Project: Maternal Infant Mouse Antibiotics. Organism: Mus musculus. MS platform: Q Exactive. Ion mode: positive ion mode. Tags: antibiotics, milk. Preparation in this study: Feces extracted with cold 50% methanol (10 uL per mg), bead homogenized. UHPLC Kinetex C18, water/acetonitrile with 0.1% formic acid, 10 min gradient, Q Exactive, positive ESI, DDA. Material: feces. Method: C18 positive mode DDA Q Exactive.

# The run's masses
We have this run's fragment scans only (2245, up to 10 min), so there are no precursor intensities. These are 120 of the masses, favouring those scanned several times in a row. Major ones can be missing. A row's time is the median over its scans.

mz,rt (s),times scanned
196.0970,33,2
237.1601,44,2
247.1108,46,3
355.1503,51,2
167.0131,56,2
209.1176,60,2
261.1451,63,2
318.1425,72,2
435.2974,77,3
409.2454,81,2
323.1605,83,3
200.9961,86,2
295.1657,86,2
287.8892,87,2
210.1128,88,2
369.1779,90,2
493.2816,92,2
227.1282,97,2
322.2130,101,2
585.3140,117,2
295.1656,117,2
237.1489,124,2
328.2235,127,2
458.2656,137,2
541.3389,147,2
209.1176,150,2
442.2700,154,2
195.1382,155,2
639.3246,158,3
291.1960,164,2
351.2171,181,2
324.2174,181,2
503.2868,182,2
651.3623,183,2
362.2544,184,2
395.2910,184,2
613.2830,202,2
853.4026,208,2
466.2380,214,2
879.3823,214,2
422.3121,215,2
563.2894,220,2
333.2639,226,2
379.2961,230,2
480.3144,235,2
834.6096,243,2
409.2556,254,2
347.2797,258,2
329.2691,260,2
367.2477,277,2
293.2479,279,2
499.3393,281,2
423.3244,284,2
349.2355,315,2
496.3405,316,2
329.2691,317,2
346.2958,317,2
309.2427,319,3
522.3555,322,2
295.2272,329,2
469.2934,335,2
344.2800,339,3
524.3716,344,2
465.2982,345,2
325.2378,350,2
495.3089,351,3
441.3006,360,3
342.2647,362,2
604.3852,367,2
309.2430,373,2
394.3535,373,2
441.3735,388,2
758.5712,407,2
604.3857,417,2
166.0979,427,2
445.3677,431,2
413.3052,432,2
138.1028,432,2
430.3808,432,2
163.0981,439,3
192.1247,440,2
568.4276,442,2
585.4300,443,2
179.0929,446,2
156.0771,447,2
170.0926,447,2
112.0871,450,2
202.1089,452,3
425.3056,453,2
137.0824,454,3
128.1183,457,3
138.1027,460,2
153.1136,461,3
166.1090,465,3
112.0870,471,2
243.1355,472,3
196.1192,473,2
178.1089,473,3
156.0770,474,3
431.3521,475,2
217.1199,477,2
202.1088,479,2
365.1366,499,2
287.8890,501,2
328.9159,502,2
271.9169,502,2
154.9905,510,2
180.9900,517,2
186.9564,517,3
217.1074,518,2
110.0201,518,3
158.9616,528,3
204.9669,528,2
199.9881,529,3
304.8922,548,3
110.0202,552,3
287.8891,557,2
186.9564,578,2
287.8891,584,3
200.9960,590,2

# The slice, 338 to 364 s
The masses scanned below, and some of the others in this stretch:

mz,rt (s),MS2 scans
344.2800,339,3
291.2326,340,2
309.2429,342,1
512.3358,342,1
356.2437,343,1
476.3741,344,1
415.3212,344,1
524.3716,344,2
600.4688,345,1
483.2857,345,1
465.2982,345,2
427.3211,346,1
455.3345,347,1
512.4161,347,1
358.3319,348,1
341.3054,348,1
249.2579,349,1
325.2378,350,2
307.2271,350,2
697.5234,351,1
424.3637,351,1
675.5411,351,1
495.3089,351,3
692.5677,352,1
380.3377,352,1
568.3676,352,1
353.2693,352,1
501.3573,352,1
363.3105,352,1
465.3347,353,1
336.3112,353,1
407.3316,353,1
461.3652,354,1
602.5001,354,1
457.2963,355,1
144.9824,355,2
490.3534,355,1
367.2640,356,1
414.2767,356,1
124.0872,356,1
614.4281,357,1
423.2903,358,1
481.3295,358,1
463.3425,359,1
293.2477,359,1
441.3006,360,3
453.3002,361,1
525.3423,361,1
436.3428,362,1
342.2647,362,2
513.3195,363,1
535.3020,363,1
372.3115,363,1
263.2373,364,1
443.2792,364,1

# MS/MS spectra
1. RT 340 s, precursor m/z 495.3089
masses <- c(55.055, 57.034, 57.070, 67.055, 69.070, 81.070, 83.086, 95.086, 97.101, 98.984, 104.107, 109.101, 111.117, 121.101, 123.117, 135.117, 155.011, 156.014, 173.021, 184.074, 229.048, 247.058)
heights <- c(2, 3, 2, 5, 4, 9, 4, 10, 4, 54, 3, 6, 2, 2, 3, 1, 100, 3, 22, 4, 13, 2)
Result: C24H48O8P+; most likely C24H47O8P as [M+H]+. No structure assigned. Estimated probability 0.99. Class: Glycerophospholipids.
Annotated peaks: 67.055 = C5H7+; 81.070 = C6H9+; 83.086 = C6H11+; 95.086 = C7H11+; 97.101 = C7H13+; 98.984 = H4O4P+; 109.101 = C8H13+; 155.011 = C3H8O5P+; 173.021 = C3H10O6P+; 229.048 = C6H14O7P+

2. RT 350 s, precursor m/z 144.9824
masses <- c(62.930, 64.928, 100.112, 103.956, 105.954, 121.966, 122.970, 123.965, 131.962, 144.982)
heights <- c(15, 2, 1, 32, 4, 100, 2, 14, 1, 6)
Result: Reads as inorganic or metal-containing ion. Estimated probability 0.80.

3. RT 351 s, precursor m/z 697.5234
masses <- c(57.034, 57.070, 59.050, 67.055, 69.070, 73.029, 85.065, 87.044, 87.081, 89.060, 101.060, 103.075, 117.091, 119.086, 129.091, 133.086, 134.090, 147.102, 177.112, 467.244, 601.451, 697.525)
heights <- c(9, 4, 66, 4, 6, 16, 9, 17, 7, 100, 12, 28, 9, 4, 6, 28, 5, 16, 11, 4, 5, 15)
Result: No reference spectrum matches. Ranked ion formulas (unconfirmed): C38H74NaO9+, score 0.34. Low-mass fragments fit 147.102 C7H15O3+, 133.086 C6H13O3+, 129.091 C7H13O2+, 117.091 C6H13O2+, 103.075 C5H11O2+, 101.060 C5H9O2+, 89.060 C4H9O2+, 87.081 C5H11O+, 87.044 C4H7O2+, 85.065 C5H9O+, 73.029 C3H5O2+, 69.070 C5H9+, 59.050 C3H7O+, 57.034 C3H5O+. Commonly read as 133.086 (polyethylene glycol unit), 89.060 (polyethylene glycol unit), though other structures fit.

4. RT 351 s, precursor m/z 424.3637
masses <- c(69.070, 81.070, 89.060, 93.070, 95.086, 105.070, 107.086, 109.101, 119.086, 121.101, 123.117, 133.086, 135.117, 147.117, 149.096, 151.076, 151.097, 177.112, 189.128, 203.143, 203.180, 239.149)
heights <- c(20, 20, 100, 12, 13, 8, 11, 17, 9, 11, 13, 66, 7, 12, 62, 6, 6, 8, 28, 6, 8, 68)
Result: Tentatively Laureth-5, CCCCCCCCCCCCOCCOCCOCCOCCOCCO or a related isomer (C22H46O6, [M+NH4]+). Estimated probability 0.60.
Annotated peaks: 69.070 = C5H9+; 81.070 = C6H9+; 93.070 = C7H9+; 95.086 = C7H11+; 105.070 = C8H9+; 107.086 = C8H11+; 109.101 = C8H13+; 119.086 = C9H11+; 123.117 = C9H15+; 135.117 = C10H15+; 147.117 = C11H15+; 149.096 = C10H13O+; 151.076 = C9H11O2+; 151.097 = C6H15O4+; 189.128 = C13H17O+; 203.143 = C14H19O+; 203.180 = C15H23+; 239.149 = C10H23O6+

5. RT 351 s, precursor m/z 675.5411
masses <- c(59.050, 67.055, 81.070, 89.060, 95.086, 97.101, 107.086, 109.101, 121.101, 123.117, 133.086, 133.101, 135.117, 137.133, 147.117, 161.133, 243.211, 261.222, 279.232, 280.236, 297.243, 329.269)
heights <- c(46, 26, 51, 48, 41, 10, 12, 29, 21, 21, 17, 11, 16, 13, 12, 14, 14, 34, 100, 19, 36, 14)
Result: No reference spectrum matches. Ranked ion formulas (unconfirmed): C38H75O9+, score 0.86. If right, neutral C38H74O9, [M+H]+. If C38H75O9+: peaks explained: 329.269 C19H37O4+, 297.243 C18H33O3+, 279.232 C18H31O2+, 261.222 C18H29O+, 243.211 C18H27+, 161.133 C12H17+, 147.117 C11H15+, 137.133 C10H17+, 135.117 C10H15+, 133.101 C10H13+, 123.117 C9H15+, 109.101 C8H13+, 107.086 C8H11+, 97.101 C7H13+, 95.086 C7H11+, 81.070 C6H9+, 67.055 C5H7+, 59.050 C3H7O+.

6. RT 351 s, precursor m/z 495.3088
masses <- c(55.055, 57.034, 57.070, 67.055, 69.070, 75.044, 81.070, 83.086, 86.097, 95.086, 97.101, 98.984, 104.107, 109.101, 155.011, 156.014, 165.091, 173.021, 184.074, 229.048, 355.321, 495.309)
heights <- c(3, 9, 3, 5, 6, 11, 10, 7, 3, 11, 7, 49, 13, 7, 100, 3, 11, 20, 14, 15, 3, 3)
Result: C24H48O8P+; most likely C24H47O8P as [M+H]+. No structure assigned. Estimated probability 0.97. Class: Glycerophospholipids.
Annotated peaks: 57.034 = C3H5O+; 67.055 = C5H7+; 69.070 = C5H9+; 75.044 = C3H7O2+; 81.070 = C6H9+; 83.086 = C6H11+; 95.086 = C7H11+; 97.101 = C7H13+; 98.984 = H4O4P+; 109.101 = C8H13+; 155.011 = C3H8O5P+; 165.091 = C10H13O2+; 173.021 = C3H10O6P+; 229.048 = C6H14O7P+; 495.309 = C24H48O8P+ precursor

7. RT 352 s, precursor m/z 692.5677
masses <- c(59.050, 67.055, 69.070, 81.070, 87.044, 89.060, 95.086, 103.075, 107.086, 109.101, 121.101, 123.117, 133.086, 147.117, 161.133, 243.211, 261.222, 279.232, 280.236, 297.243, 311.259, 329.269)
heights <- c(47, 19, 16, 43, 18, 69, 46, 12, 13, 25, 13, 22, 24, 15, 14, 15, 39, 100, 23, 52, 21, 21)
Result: Tentative composition C38H78NO9+. Estimated probability 0.50.
Annotated peaks: 59.050 = C3H7O+; 67.055 = C5H7+; 69.070 = C5H9+; 81.070 = C6H9+; 87.044 = C4H7O2+; 95.086 = C7H11+; 103.075 = C5H11O2+; 107.086 = C8H11+; 109.101 = C8H13+; 123.117 = C9H15+; 147.117 = C11H15+; 161.133 = C12H17+; 243.211 = C18H27+; 261.222 = C18H29O+; 279.232 = C18H31O2+; 297.243 = C18H33O3+; 311.259 = C19H35O3+; 329.269 = C19H37O4+

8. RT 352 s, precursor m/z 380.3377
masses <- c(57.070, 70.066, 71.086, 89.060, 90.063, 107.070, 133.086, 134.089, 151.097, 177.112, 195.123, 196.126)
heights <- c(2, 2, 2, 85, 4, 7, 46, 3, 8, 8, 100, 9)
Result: Tentatively 3,6,9,12-Tetraoxatetracosan-1-ol, CCCCCCCCCCCCOCCOCCOCCOCCO or a related isomer (C20H42O5, [M+NH4]+). Estimated probability 0.69. Class: Organooxygen compounds.
Annotated peaks: 107.070 = C4H11O3+; 151.097 = C6H15O4+; 195.123 = C8H19O5+

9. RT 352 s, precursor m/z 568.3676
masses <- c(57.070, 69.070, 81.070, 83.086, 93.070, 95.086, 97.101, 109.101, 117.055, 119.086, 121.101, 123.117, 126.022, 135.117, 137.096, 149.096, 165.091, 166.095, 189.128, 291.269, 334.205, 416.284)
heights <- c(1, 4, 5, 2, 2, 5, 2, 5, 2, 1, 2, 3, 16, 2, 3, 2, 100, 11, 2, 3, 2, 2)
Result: Composition C31H54NO6S+; not identified further. Estimated probability 0.98.
Annotated peaks: 81.070 = C6H9+; 95.086 = C7H11+; 109.101 = C8H13+; 126.022 = C2H8NO3S+; 165.091 = C10H13O2+

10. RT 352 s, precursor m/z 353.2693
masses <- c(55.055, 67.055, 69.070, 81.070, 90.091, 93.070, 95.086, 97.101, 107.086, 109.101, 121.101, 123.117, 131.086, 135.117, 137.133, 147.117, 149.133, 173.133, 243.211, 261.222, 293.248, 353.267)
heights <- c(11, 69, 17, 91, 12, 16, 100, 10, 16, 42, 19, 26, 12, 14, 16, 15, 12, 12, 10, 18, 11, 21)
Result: Tentatively the lipid MG 18:3 (C21H36O4, [M+H]+). Estimated probability 0.56.
Annotated peaks: 55.055 = C4H7+; 67.055 = C5H7+; 69.070 = C5H9+; 81.070 = C6H9+; 93.070 = C7H9+; 95.086 = C7H11+; 97.101 = C7H13+; 107.086 = C8H11+; 109.101 = C8H13+; 123.117 = C9H15+; 131.086 = C10H11+; 135.117 = C10H15+; 137.133 = C10H17+; 147.117 = C11H15+; 149.133 = C11H17+; 173.133 = C13H17+; 243.211 = C18H27+; 261.222 = C18H29O+ (loss of C3H8O3); 293.248 = C19H33O2+ (loss of C2H4O2); 353.267 = C21H37O4+ precursor

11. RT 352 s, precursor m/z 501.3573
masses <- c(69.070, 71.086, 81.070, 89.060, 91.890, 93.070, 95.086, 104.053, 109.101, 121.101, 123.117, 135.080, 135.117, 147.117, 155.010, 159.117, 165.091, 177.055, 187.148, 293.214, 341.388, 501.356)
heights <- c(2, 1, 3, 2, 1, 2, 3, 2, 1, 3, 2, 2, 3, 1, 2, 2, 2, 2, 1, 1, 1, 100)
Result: Tentative composition C29H50NaO5+. This ion alone may not settle the call. Estimated probability 0.71.
Annotated peaks: 69.070 = C5H9+; 71.086 = C5H11+; 81.070 = C6H9+; 93.070 = C7H9+; 95.086 = C7H11+; 109.101 = C8H13+; 123.117 = C9H15+; 135.080 = C9H11O+; 135.117 = C10H15+; 147.117 = C11H15+; 159.117 = C12H15+; 165.091 = C10H13O2+; 177.055 = C10H9O3+; 187.148 = C14H19+; 501.356 = C29H50NaO5+ precursor

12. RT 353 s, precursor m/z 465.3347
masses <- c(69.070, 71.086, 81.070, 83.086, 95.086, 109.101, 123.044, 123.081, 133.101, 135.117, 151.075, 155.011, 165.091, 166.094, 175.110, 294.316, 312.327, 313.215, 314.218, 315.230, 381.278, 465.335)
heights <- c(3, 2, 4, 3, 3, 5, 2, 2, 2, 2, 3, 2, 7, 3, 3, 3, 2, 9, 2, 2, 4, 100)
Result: Tentative composition C29H46NaO3+. Estimated probability 0.83.
Candidates for C29H46O3 [M+Na]+, with the chance of each: Testosterone decanoate, CCCCCCCCCC(=O)OC1CCC2C3CCC4=CC(=O)CCC4(C)C3CCC12C, p=0.09; 7-Oxocholesteryl acetate, CC(=O)OC1CCC2(C)C(=CC(=O)C3C2CCC2(C)C(C(C)CCCC(C)C)CCC32)C1, p=0.03; none of these, p=0.88
Annotated peaks: 69.070 = C5H9+; 71.086 = C5H11+; 81.070 = C6H9+; 83.086 = C6H11+; 95.086 = C7H11+; 109.101 = C8H13+; 123.044 = C7H7O2+; 123.081 = C8H11O+; 133.101 = C10H13+; 135.117 = C10H15+; 151.075 = C9H11O2+; 165.091 = C10H13O2+; 175.110 = C10H16NaO+; 313.215 = C19H30NaO2+; 315.230 = C19H32NaO2+; 381.278 = C24H38NaO2+ (loss of C5H8O); 465.335 = C29H46NaO3+ precursor

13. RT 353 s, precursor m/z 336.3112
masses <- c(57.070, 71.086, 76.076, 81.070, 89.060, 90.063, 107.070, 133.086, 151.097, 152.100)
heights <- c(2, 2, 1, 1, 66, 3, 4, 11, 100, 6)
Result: Likely Triethylene Glycol Monododecyl Ether, CCCCCCCCCCCCOCCOCCOCCO or a close isomer (C18H38O4, [M+NH4]+). Estimated probability 0.78.
Annotated peaks: 151.097 = C6H15O4+

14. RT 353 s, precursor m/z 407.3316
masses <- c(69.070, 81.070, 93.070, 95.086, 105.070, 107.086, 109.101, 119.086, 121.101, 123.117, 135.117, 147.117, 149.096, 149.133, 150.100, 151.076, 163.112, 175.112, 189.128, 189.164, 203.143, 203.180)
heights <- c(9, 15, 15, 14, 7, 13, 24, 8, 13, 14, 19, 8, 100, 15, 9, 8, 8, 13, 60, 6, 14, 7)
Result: Tentative composition C29H43O+. This ion alone may not settle the call. Estimated probability 0.80.
Annotated peaks: 69.070 = C5H9+; 81.070 = C6H9+; 93.070 = C7H9+; 95.086 = C7H11+; 105.070 = C8H9+; 107.086 = C8H11+; 109.101 = C8H13+; 119.086 = C9H11+; 123.117 = C9H15+; 135.117 = C10H15+; 147.117 = C11H15+; 149.096 = C10H13O+; 149.133 = C11H17+; 163.112 = C11H15O+; 175.112 = C12H15O+; 189.128 = C13H17O+; 189.164 = C14H21+; 203.143 = C14H19O+; 203.180 = C15H23+

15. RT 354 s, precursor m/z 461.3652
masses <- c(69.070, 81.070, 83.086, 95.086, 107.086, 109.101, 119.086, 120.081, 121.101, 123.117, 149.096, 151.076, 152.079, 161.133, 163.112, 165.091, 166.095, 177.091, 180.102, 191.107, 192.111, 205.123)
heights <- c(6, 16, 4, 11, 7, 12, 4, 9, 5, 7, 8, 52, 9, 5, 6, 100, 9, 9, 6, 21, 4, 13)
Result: Tentatively 13'-carboxy-alpha-tocopherol, Cc1c(C)c2c(c(C)c1O)CCC(C)(CCCC(C)CCCC(C)CCCC(C)C(=O)O)O2 or a related isomer (C29H48O4, [M+H]+). Estimated probability 0.51. Class: Prenol lipids.
Candidates for C29H48O4 [M+H]+, with the chance of each: 13'-carboxy-alpha-tocopherol, Cc1c(C)c2c(c(C)c1O)CCC(C)(CCCC(C)CCCC(C)CCCC(C)C(=O)O)O2, p=0.47; none of these, p=0.53
Annotated peaks: 69.070 = C5H9+; 81.070 = C6H9+; 83.086 = C6H11+; 95.086 = C7H11+; 107.086 = C8H11+; 109.101 = C8H13+; 119.086 = C9H11+; 123.117 = C9H15+; 149.096 = C10H13O+; 151.076 = C9H11O2+; 161.133 = C12H17+; 163.112 = C11H15O+; 165.091 = C10H13O2+; 177.091 = C11H13O2+; 191.107 = C12H15O2+; 205.123 = C13H17O2+

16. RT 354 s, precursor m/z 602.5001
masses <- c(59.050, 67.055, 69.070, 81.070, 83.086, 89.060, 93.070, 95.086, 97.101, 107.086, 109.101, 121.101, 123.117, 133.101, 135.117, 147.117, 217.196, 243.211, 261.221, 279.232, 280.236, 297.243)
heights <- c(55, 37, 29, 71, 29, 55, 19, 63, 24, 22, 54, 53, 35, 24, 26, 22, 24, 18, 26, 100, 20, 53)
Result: Composition C34H68NO7+; not identified further. Estimated probability 0.94.
Annotated peaks: 59.050 = C3H7O+; 67.055 = C5H7+; 69.070 = C5H9+; 81.070 = C6H9+; 83.086 = C6H11+; 93.070 = C7H9+; 95.086 = C7H11+; 97.101 = C7H13+; 107.086 = C8H11+; 109.101 = C8H13+; 123.117 = C9H15+; 133.101 = C10H13+; 135.117 = C10H15+; 147.117 = C11H15+; 217.196 = C16H25+; 243.211 = C18H27+; 261.221 = C18H29O+; 279.232 = C18H31O2+; 297.243 = C18H33O3+

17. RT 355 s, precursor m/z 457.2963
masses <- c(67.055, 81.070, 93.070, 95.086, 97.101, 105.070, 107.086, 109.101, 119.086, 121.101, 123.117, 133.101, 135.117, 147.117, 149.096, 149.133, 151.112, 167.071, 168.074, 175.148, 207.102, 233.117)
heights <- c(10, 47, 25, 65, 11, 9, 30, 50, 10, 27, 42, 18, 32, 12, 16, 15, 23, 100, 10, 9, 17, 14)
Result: Tentative composition C28H41O5+. Estimated probability 0.78.
Annotated peaks: 67.055 = C5H7+; 81.070 = C6H9+; 93.070 = C7H9+; 95.086 = C7H11+; 97.101 = C7H13+; 105.070 = C8H9+; 107.086 = C8H11+; 109.101 = C8H13+; 119.086 = C9H11+; 123.117 = C9H15+; 133.101 = C10H13+; 135.117 = C10H15+; 147.117 = C11H15+; 149.096 = C10H13O+; 149.133 = C11H17+; 151.112 = C10H15O+; 167.071 = C9H11O3+; 175.148 = C13H19+; 207.102 = C12H15O3+; 233.117 = C14H17O3+

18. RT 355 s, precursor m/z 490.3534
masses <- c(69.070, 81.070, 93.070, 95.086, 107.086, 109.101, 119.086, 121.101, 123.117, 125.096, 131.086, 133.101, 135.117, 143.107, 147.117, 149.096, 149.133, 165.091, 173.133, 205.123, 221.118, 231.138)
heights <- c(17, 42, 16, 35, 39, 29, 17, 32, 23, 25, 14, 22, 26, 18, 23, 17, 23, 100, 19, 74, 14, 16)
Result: Composition C29H48NO5+; not identified further. Estimated probability 1.00.
Annotated peaks: 69.070 = C5H9+; 81.070 = C6H9+; 93.070 = C7H9+; 95.086 = C7H11+; 107.086 = C8H11+; 109.101 = C8H13+; 119.086 = C9H11+; 123.117 = C9H15+; 125.096 = C8H13O+; 131.086 = C10H11+; 133.101 = C10H13+; 135.117 = C10H15+; 143.107 = C8H15O2+; 147.117 = C11H15+; 149.096 = C10H13O+; 149.133 = C11H17+; 165.091 = C10H13O2+; 173.133 = C13H17+; 205.123 = C13H17O2+; 221.118 = C13H17O3+; 231.138 = C15H19O2+

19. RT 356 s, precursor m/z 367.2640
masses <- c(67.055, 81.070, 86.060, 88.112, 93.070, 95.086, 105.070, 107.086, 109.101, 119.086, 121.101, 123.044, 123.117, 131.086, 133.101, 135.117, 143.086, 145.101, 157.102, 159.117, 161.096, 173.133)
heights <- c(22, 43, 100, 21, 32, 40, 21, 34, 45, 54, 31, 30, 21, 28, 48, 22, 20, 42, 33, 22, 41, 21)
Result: Tentative composition C25H35O2+. A better scan would help confirm this. Estimated probability 0.90.
Annotated peaks: 67.055 = C5H7+; 81.070 = C6H9+; 93.070 = C7H9+; 95.086 = C7H11+; 105.070 = C8H9+; 107.086 = C8H11+; 109.101 = C8H13+; 119.086 = C9H11+; 123.044 = C7H7O2+; 123.117 = C9H15+; 131.086 = C10H11+; 133.101 = C10H13+; 135.117 = C10H15+; 143.086 = C11H11+; 145.101 = C11H13+; 157.102 = C12H13+; 159.117 = C12H15+; 161.096 = C11H13O+; 173.133 = C13H17+

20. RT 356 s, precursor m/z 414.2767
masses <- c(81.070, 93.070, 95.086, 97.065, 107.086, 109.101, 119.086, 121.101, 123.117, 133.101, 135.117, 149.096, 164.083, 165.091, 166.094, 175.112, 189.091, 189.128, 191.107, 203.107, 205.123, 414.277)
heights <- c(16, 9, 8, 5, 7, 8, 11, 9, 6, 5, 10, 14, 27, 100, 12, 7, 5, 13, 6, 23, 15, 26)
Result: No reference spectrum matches. Ranked ion formulas (unconfirmed): C22H41NO4P+, score 0.14. Low-mass fragments fit 165.091 C10H13O2+, 149.096 C10H13O+, 135.117 C10H15+, 123.117 C9H15+, 119.086 C9H11+, 109.101 C8H13+, 107.086 C8H11+, 97.065 C6H9O+, 95.086 C7H11+, 93.070 C7H9+, 81.070 C6H9+.

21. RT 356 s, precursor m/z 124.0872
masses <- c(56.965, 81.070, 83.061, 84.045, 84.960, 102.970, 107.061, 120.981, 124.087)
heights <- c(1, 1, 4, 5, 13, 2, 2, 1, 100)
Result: Tentative composition C6H10N3+. The call may need more than this one scan.

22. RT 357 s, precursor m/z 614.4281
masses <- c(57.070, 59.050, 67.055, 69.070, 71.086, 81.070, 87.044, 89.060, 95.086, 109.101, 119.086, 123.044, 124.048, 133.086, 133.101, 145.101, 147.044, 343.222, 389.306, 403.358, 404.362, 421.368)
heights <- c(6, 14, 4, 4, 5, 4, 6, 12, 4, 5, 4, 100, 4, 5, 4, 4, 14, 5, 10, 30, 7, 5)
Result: Tentative composition C33H60NO9+. Estimated probability 0.70.
Annotated peaks: 57.070 = C4H9+; 59.050 = C3H7O+; 69.070 = C5H9+; 71.086 = C5H11+; 81.070 = C6H9+; 87.044 = C4H7O2+; 95.086 = C7H11+; 109.101 = C8H13+; 123.044 = C7H7O2+; 145.101 = C11H13+; 147.044 = C9H7O2+; 389.306 = C25H41O3+; 403.358 = C27H47O2+; 421.368 = C27H49O3+

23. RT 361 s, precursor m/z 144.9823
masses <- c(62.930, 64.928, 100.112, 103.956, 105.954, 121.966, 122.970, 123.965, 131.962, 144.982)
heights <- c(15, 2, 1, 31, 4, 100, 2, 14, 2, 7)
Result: Reads as inorganic or metal-containing ion. Estimated probability 0.80.

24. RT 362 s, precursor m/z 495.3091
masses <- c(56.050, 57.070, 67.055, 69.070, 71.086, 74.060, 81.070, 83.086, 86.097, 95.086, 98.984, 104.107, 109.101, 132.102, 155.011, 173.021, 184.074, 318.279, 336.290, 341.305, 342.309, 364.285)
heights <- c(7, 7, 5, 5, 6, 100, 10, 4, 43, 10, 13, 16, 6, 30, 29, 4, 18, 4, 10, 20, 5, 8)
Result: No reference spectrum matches. No confident formula. Low-mass fragments fit 132.102 C6H14NO2+, 109.101 C8H13+, 104.107 C5H14NO+, 95.086 C7H11+, 86.097 C5H12N+, 81.070 C6H9+, 74.060 C3H8NO+, 71.086 C5H11+, 69.070 C5H9+, 57.070 C4H9+, 56.050 C3H6N+. Commonly read as 104.107 (choline), though other structures fit.

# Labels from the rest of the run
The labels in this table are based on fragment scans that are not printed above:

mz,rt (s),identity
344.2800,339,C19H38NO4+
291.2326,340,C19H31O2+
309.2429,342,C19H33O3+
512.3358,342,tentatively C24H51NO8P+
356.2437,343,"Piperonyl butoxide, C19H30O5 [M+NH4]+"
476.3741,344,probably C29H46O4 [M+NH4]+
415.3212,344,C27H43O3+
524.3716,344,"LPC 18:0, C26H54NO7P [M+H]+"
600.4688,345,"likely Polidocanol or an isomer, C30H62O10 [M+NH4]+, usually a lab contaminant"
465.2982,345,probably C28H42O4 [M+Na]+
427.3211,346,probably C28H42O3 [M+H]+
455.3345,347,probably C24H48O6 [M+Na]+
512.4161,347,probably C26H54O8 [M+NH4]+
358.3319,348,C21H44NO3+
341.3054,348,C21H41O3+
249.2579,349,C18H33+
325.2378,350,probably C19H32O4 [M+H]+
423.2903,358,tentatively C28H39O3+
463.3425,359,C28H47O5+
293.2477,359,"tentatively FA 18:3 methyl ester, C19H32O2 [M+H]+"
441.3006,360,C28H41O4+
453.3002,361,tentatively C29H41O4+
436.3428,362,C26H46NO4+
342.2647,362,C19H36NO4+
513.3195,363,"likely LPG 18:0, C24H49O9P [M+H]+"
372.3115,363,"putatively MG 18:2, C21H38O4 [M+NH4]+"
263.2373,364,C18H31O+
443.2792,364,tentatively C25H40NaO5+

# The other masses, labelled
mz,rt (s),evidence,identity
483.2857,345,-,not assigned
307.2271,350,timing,probably [M+H-H2O]+ of the molecule that gives 325.2378 (C19H32O4)
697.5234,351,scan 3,not assigned
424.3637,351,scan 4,"tentatively Laureth-5 or an isomer, C22H46O6 [M+NH4]+, usually a lab contaminant"
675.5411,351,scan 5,not assigned
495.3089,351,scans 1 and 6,probably C24H47O8P [M+H]+
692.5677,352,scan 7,tentatively C38H78NO9+
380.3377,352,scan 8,"tentatively 3,6,9,12-Tetraoxatetracosan-1-ol or an isomer, C20H42O5 [M+NH4]+, usually a lab contaminant"
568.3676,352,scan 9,C31H54NO6S+
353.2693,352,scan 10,"tentatively MG 18:3, C21H36O4 [M+H]+"
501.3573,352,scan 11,tentatively C29H50NaO5+
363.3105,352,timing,"probably [M+H]+ of the molecule that gives 380.3377 (tentatively 3,6,9,12-Tetraoxatetracosan-1-ol or an isomer), usually a lab contaminant"
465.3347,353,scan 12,tentatively C29H46NaO3+
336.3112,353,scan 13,"likely Triethylene Glycol Monododecyl Ether or an isomer, C18H38O4 [M+NH4]+, usually a lab contaminant"
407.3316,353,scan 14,tentatively C29H43O+
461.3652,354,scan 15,"tentatively 13'-carboxy-alpha-tocopherol or an isomer, C29H48O4 [M+H]+"
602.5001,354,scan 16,C34H68NO7+
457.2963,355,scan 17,tentatively C28H41O5+
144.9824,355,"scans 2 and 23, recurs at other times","probably an inorganic or metal-containing ion (perhaps background, or a peak's tail)"
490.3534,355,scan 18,C29H48NO5+
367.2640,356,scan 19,tentatively C25H35O2+
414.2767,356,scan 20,not assigned
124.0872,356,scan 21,tentatively C6H10N3+
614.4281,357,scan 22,tentatively C33H60NO9+
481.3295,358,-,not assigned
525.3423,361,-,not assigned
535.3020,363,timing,probably [M+Na]+ of the molecule that gives 513.3195 (likely LPG 18:0)

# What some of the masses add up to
- At 350 s, 2 masses probably come from one molecule, C19H32O4: 325.2378 [M+H]+ and 307.2271 [M+H-H2O]+.
- At 352 s, 2 masses probably come from one molecule, tentatively 3,6,9,12-Tetraoxatetracosan-1-ol or an isomer (C20H42O5), usually a lab contaminant: 380.3377 [M+NH4]+ and 363.3105 [M+H]+.
- At 363 s, 2 masses probably come from one molecule, likely LPG 18:0 (C24H49O9P): 513.3195 [M+H]+ and 535.3020 [M+Na]+.